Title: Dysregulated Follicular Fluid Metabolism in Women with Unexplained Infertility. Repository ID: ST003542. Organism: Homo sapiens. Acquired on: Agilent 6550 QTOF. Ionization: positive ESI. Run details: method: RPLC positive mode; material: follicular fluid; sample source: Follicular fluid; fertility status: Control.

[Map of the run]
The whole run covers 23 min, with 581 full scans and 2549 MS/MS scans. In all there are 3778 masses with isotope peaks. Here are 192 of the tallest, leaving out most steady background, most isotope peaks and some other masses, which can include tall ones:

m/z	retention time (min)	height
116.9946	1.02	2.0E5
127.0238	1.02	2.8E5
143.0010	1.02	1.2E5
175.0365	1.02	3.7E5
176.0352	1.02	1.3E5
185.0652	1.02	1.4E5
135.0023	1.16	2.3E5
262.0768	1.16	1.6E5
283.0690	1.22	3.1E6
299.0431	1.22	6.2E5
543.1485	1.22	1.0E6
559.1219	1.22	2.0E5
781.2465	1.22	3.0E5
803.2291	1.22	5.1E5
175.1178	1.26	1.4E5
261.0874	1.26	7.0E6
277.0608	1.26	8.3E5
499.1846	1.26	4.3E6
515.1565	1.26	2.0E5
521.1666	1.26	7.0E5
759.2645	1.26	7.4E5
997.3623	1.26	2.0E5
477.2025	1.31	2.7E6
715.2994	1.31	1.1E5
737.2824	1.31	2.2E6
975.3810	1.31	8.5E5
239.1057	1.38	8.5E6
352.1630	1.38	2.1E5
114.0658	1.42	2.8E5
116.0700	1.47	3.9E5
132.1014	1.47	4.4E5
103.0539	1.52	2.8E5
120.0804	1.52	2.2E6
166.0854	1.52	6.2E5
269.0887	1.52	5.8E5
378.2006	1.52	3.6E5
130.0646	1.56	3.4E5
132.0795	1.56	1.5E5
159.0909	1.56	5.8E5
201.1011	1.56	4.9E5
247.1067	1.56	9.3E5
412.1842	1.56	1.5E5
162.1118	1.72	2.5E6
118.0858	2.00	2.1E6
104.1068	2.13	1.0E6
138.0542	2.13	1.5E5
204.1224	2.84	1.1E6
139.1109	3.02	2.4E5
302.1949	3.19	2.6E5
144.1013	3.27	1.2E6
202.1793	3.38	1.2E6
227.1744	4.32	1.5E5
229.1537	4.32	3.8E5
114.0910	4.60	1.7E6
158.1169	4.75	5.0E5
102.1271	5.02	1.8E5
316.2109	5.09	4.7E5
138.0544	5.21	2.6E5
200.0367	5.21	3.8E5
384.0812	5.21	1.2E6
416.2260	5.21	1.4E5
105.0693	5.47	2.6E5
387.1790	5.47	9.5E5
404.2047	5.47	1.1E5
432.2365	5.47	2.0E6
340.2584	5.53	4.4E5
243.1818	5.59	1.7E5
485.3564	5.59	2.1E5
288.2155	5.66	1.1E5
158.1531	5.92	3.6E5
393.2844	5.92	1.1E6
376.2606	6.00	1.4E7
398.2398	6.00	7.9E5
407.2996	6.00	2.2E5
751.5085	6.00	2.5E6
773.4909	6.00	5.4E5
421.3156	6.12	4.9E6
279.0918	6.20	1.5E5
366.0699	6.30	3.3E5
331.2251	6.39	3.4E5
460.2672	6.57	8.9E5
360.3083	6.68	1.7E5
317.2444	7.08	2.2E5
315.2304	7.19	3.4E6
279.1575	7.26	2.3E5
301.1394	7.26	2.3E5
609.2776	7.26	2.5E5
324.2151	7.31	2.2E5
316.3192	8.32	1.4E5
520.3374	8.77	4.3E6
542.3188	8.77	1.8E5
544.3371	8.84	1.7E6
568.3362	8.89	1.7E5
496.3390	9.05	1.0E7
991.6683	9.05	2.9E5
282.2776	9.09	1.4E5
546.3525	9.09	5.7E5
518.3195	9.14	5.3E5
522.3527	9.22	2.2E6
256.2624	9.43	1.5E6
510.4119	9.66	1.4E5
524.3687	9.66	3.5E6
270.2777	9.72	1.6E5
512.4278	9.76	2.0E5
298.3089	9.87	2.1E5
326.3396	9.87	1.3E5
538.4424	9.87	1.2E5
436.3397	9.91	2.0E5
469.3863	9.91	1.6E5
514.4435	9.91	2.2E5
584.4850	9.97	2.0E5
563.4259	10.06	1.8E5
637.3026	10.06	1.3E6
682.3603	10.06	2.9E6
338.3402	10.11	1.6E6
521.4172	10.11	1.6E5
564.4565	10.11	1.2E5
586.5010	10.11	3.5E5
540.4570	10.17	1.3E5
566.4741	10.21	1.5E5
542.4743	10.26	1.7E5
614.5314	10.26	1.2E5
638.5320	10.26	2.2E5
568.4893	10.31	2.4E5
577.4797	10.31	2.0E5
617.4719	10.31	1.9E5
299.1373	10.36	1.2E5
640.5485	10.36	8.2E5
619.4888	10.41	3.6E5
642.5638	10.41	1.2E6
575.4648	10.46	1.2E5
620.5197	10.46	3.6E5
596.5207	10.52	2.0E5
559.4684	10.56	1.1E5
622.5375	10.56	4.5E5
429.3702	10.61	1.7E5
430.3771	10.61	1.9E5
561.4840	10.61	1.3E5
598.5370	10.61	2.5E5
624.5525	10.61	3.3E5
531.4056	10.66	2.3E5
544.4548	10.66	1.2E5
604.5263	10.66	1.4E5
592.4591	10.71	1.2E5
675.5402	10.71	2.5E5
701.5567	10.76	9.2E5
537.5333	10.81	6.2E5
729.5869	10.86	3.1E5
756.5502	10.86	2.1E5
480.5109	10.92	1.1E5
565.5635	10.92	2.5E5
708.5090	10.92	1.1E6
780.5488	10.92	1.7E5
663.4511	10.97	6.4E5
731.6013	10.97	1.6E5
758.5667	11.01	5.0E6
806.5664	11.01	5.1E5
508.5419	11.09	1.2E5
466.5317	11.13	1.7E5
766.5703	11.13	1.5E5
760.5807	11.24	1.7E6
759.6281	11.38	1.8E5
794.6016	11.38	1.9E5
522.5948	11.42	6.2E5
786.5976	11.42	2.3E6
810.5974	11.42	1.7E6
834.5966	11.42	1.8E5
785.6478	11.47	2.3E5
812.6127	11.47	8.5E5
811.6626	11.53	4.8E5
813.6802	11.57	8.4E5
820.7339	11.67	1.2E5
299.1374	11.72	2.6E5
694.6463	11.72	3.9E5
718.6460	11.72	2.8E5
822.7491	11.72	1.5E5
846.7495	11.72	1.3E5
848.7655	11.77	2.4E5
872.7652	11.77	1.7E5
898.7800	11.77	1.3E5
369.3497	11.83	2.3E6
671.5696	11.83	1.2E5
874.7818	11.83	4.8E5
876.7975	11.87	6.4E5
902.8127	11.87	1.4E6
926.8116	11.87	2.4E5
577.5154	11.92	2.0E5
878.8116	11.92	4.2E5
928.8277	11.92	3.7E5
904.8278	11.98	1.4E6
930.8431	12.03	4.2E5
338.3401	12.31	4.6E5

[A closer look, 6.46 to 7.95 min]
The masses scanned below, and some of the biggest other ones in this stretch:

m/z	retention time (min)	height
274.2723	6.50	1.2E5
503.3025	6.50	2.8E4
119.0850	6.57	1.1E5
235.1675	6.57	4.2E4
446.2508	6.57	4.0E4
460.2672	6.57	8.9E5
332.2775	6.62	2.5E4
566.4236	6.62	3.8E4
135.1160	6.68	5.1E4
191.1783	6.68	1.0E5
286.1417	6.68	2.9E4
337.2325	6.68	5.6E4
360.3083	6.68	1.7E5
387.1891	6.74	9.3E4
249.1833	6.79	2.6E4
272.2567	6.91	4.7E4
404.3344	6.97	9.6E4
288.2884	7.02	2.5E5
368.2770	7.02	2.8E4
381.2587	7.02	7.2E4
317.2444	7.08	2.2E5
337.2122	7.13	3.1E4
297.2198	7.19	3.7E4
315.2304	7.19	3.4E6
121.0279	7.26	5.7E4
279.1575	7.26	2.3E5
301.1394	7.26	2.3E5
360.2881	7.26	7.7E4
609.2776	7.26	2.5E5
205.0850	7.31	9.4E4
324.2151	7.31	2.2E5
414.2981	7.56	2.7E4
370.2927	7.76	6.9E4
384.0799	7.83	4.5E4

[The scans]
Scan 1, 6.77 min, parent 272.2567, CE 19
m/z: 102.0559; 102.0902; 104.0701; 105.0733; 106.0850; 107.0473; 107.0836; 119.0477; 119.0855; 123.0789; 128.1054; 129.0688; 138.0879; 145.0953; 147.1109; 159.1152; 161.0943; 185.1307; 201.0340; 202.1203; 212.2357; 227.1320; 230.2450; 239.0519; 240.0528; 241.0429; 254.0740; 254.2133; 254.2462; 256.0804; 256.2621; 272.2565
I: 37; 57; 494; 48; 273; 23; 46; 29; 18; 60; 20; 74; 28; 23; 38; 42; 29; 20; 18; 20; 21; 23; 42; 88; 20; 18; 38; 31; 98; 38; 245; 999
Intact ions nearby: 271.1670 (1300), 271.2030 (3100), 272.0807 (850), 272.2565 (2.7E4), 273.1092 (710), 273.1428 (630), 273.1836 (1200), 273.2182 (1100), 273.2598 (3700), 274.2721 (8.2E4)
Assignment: Composition C16H34NO2+; not identified further.
Peaks:
102.0902 C5H12NO+
104.0701 C4H10NO2+
106.0850 C4H12NO2+
123.0789 C8H11O+
212.2357 C14H30N+ (C2H4O2 lost)
230.2450 C14H32NO+ (C2H2O lost)
254.2462 C16H32NO+ (H2O lost)
272.2565 C16H34NO2+ (precursor)
Possible structures for C16H33NO2 [M+H]+ (probability):
2-(Dodecyldimethylammonio)acetate, CCCCCCCCCCCC[N+](C)(C)CC(=O)[O-] (0.10)
other (0.90)

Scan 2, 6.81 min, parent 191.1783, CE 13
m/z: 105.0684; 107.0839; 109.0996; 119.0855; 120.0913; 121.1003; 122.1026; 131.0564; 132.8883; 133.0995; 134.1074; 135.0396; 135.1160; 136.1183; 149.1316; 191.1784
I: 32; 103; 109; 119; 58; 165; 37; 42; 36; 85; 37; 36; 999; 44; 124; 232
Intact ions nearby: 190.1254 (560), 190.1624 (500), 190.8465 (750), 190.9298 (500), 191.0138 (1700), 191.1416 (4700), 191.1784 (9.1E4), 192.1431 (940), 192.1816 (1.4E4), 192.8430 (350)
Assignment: Composition C14H23+; not identified further.
Peaks:
107.0839 C8H11+ (C6H12 lost)
109.0996 C8H13+ (C6H10 lost)
119.0855 C9H11+ (C5H12 lost)
121.1003 C9H13+ (C5H10 lost)
133.0995 C10H13+ (C4H10 lost)
135.1160 C10H15+ (C4H8 lost)
149.1316 C11H17+ (C3H6 lost)
191.1784 C14H23+ (precursor)

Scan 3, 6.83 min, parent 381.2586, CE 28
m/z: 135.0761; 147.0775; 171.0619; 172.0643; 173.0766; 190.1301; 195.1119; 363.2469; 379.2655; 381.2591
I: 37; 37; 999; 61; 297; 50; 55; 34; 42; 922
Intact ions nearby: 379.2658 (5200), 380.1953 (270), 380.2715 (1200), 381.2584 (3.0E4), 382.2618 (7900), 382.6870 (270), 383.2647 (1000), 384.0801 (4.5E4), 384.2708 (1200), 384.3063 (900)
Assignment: Candidate ion formulas, none certain: C20H38NaO5+, score 0.18.

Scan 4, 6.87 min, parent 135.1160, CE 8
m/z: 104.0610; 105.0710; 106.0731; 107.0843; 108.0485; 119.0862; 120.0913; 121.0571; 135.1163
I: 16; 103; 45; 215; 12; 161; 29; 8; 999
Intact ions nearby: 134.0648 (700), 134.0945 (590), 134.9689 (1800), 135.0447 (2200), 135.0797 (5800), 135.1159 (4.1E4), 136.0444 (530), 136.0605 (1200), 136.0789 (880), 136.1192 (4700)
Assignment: Comes out with scan 2, which has this ion among its fragments, so it may be a piece broken off in the ion source. Without that clue: Composition C10H15+; not identified further. Possibly formed in the source.

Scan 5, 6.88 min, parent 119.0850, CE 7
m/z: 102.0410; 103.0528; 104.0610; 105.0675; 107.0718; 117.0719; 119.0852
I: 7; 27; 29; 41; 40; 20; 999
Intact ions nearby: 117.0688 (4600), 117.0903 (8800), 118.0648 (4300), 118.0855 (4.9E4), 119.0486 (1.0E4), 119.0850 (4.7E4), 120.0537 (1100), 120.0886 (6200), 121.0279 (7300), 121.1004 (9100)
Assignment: Best ion formula, uncertain: C9H11+.

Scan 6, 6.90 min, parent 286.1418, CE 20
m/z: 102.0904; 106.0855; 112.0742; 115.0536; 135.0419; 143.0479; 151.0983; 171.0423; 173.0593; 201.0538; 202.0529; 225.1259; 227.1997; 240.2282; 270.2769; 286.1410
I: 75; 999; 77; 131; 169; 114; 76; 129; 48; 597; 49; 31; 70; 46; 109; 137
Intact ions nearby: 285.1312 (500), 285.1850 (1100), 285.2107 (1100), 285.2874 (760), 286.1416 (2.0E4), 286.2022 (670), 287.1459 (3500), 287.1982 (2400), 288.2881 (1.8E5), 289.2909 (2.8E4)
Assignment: [M+H]+ of C17H19NO3, probably Piperine, O=C(C=CC=Cc1ccc2c(c1)OCO2)N1CCCCC1. Likely class: Benzodioxoles.
Peaks:
102.0904 C5H12NO+
106.0855 C4H12NO2+
112.0742 C6H10NO+ from *C(=O)N1CCCCC1
115.0536 C9H7+
143.0479 C10H7O+
171.0423 C11H7O2+
201.0538 C12H9O3+ from *C(=O)C=CC=Cc1ccc2c(c1)OCO2
286.1410 C17H20NO3+ (precursor)
Possible structures for C17H19NO3 [M+H]+ (probability):
Piperine, O=C(C=CC=Cc1ccc2c(c1)OCO2)N1CCCCC1 (0.77)
O=C(C=CC=CC1=CC2=CCOC2=CO1)N1CCCCC1 (0.04)
O=C(C=CC=Cc1ccc2c(c1)COO2)N1CCCCC1 (0.03)
other (0.16)

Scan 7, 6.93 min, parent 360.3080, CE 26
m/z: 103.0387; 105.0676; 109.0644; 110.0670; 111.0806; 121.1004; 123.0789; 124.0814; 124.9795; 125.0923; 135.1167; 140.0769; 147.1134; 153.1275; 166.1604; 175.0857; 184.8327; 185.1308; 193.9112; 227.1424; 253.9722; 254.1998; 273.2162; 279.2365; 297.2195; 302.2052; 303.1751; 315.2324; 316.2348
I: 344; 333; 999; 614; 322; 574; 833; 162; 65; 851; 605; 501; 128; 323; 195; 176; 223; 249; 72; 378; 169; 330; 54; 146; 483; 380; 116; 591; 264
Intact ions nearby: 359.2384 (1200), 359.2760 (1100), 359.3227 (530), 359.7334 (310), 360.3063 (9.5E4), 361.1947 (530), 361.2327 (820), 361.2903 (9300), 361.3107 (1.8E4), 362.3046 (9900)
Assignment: Small ions: 121.1004 C9H13+, 109.0644 C7H9O+.

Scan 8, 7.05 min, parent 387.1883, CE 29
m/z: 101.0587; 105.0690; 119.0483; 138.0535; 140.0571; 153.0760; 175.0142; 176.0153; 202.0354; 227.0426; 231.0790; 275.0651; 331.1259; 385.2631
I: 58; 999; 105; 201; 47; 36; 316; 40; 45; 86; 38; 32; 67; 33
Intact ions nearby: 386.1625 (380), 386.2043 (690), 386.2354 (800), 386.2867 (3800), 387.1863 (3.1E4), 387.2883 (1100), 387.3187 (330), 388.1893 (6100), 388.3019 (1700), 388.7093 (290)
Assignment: Small ions: 138.0535 C7H8NO2+, 105.0690 C8H9+, 101.0587 C5H9O2+.

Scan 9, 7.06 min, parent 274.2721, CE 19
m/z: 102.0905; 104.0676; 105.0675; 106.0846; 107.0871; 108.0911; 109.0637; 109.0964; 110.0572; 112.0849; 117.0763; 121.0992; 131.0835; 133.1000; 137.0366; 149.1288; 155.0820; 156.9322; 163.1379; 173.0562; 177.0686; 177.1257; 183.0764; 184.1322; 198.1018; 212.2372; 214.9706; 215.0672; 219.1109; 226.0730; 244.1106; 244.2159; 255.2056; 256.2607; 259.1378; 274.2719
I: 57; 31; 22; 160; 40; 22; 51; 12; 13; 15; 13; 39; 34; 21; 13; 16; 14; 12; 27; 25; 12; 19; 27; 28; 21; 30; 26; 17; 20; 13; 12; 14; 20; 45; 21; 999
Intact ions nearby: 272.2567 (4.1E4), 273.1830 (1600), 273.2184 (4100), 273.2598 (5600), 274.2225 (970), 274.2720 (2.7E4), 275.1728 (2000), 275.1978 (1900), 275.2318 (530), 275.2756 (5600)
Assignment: Best ion formula, uncertain: C16H36NO2+.

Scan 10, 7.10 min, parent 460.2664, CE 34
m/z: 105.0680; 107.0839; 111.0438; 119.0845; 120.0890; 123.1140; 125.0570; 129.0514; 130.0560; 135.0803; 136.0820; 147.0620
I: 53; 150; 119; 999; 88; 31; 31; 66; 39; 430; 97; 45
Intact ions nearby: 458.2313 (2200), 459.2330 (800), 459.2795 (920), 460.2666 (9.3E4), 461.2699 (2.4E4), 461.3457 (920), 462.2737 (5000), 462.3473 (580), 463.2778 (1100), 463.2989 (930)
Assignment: Composition C26H38NO6+; not identified further. This scan alone may not settle the call.
Peaks:
105.0680 C8H9+
107.0839 C8H11+
111.0438 C6H7O2+
119.0845 C9H11+
135.0803 C9H11O+

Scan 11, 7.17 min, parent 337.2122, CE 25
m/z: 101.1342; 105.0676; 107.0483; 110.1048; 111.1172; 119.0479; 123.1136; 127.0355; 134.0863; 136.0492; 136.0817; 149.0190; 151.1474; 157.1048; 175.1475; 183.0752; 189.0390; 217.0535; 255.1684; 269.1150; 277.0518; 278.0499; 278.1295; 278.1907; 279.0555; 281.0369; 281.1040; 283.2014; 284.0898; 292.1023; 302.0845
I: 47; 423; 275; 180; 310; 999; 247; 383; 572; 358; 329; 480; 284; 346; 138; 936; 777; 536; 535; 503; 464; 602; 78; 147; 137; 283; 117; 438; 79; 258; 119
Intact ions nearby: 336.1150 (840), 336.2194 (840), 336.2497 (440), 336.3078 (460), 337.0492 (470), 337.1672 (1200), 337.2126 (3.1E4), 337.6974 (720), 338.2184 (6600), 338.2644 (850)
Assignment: Composition C21H30NaO2+; not identified further. Another ion of the same compound would help confirm this.

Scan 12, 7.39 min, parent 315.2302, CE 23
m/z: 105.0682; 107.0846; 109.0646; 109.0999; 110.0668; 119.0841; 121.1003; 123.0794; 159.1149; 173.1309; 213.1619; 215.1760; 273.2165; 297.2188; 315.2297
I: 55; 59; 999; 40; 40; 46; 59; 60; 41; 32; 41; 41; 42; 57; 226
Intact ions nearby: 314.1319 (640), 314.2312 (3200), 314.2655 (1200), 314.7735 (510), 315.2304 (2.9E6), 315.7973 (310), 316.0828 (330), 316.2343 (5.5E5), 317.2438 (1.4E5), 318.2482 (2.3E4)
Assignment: [M+H]+ of C21H30O2; a weak lead is progesterone, CC(=O)C1CCC2C3CCC4=CC(=O)CCC4(C)C3CCC12C or something close to it. Likely class: Steroids and steroid derivatives.
Peaks:
105.0682 C8H9+
107.0846 C8H11+
109.0646 C7H9O+
119.0841 C9H11+
121.1003 C9H13+
123.0794 C8H11O+
159.1149 C12H15+
213.1619 C16H21+
297.2188 C21H29O+ (H2O lost)
315.2297 C21H31O2+ (precursor)
Possible structures for C21H30O2 [M+H]+ (probability):
progesterone, CC(=O)C1CCC2C3CCC4=CC(=O)CCC4(C)C3CCC12C (0.25)
CC(=O)C1CCC2C1CCC1(C)C2CCC2=CC(=O)CCC21C (0.15)
C=C1CCC(O)CC1=CC=C1CCCC2(C)C(C(C)=O)CCC12 (0.09)
CC(C)C12CCC3C(CCC4=CC(=O)CCC43C)C1CCC2=O (0.05)
CC(=O)C1CCC2C3CCC4=CCC(=O)CC4(C)C3CCC12C (0.04)
other (0.42)

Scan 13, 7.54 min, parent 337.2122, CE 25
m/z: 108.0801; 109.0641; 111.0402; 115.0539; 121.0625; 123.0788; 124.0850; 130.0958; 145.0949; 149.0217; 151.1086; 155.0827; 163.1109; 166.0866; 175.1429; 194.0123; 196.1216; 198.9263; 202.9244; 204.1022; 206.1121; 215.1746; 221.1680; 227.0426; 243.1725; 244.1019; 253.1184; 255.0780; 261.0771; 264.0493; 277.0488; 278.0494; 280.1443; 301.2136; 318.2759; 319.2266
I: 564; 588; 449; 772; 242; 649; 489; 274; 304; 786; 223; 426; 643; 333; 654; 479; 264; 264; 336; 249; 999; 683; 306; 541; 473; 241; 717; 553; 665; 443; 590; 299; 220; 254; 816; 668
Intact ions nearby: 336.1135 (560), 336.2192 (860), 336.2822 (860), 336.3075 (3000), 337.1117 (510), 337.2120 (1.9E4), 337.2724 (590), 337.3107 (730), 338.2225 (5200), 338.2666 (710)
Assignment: Comes out with scan 12, and together they fit one molecule, C21H30O2, as [M+H]+ there and [M+Na]+ here. The ion is then C21H30NaO2+.

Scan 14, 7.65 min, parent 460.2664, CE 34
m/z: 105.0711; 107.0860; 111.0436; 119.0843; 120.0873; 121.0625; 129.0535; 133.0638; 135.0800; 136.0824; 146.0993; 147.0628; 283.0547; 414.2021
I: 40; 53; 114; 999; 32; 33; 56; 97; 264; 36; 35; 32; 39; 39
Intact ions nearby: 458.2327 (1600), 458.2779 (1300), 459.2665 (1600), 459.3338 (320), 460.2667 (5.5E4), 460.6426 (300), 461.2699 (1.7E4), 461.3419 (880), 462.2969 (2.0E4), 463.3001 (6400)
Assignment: Composition C26H38NO6+; not identified further.
Peaks:
111.0436 C6H7O2+
119.0843 C9H11+
129.0535 C6H9O3+
133.0638 C9H9O+
135.0800 C9H11O+

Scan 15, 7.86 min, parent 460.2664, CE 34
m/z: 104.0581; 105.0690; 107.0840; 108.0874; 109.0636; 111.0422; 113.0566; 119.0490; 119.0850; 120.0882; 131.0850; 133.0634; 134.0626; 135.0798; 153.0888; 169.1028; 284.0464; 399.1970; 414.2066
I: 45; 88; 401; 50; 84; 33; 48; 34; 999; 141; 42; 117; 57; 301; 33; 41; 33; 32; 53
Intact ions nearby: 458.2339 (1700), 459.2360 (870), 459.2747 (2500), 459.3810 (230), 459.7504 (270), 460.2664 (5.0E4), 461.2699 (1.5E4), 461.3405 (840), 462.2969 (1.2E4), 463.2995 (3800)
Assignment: Best ion formula, uncertain: C26H38NO6+. This scan alone may not settle the call.
Peaks:
105.0690 C8H9+
107.0840 C8H11+
109.0636 C7H9O+
119.0850 C9H11+
131.0850 C10H11+
133.0634 C9H9O+
135.0798 C9H11O+

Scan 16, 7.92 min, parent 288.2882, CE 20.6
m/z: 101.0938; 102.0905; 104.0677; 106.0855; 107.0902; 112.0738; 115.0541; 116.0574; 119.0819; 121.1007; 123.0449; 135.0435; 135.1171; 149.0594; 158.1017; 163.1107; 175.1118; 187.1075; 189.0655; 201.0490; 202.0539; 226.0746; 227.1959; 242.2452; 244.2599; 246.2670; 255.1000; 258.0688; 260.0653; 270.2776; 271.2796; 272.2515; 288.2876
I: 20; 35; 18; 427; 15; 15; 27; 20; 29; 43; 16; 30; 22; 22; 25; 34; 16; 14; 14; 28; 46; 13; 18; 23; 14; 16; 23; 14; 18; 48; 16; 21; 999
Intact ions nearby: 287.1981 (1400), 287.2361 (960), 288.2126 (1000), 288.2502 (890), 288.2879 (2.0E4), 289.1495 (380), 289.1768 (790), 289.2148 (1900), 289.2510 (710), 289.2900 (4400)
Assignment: Best ion formula, uncertain: C17H38NO2+.
Peaks:
102.0905 C5H12NO+
106.0855 C4H12NO2+
121.1007 C9H13+
242.2452 C15H32NO+ (C2H6O lost)
270.2776 C17H36NO+ (H2O lost)
288.2876 C17H38NO2+ (precursor)

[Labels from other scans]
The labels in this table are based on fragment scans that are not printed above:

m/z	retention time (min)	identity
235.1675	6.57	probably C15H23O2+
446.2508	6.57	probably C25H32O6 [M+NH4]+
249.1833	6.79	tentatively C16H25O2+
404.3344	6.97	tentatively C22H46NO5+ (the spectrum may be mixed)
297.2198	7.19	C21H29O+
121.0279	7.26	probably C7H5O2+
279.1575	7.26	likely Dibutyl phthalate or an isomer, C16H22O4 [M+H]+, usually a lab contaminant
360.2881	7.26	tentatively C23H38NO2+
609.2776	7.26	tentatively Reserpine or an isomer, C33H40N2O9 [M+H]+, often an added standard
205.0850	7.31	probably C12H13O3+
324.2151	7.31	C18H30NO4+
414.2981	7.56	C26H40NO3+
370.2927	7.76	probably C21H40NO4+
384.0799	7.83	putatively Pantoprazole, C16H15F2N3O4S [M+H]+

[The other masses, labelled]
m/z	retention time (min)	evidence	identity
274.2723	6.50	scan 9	tentatively C16H36NO2+
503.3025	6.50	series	probably a PEG-type polymer or detergent, in a series 44.026 Da apart in neutral mass
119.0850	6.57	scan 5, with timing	C9H11+, probably an in-source fragment of the molecule that gives 460.2672 (C26H38NO6+)
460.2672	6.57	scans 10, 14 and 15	probably C26H38NO6+
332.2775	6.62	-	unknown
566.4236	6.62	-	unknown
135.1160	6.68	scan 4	probably C10H15+
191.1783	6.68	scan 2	C14H23+
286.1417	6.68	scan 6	likely Piperine, C17H19NO3 [M+H]+
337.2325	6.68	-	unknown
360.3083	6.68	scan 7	unknown
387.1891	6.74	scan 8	unknown
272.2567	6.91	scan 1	C16H34NO2+
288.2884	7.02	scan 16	tentatively C17H38NO2+
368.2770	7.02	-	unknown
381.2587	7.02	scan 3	unknown
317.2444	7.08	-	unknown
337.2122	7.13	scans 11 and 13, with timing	probably [M+Na]+ of the molecule that gives 315.2304 (tentatively progesterone or an isomer)
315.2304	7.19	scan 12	tentatively progesterone or an isomer, C21H30O2 [M+H]+
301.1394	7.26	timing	probably [M+Na]+ of the molecule that gives 279.1575 (likely Dibutyl phthalate or an isomer), usually a lab contaminant

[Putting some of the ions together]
- At 7.19 min, 2 masses probably come from one molecule, tentatively progesterone or an isomer (C21H30O2): 315.2304 [M+H]+ and 337.2122 [M+Na]+.
- At 7.26 min, 2 masses probably come from one molecule, likely Dibutyl phthalate or an isomer (C16H22O4), usually a lab contaminant: 279.1575 [M+H]+ and 301.1394 [M+Na]+.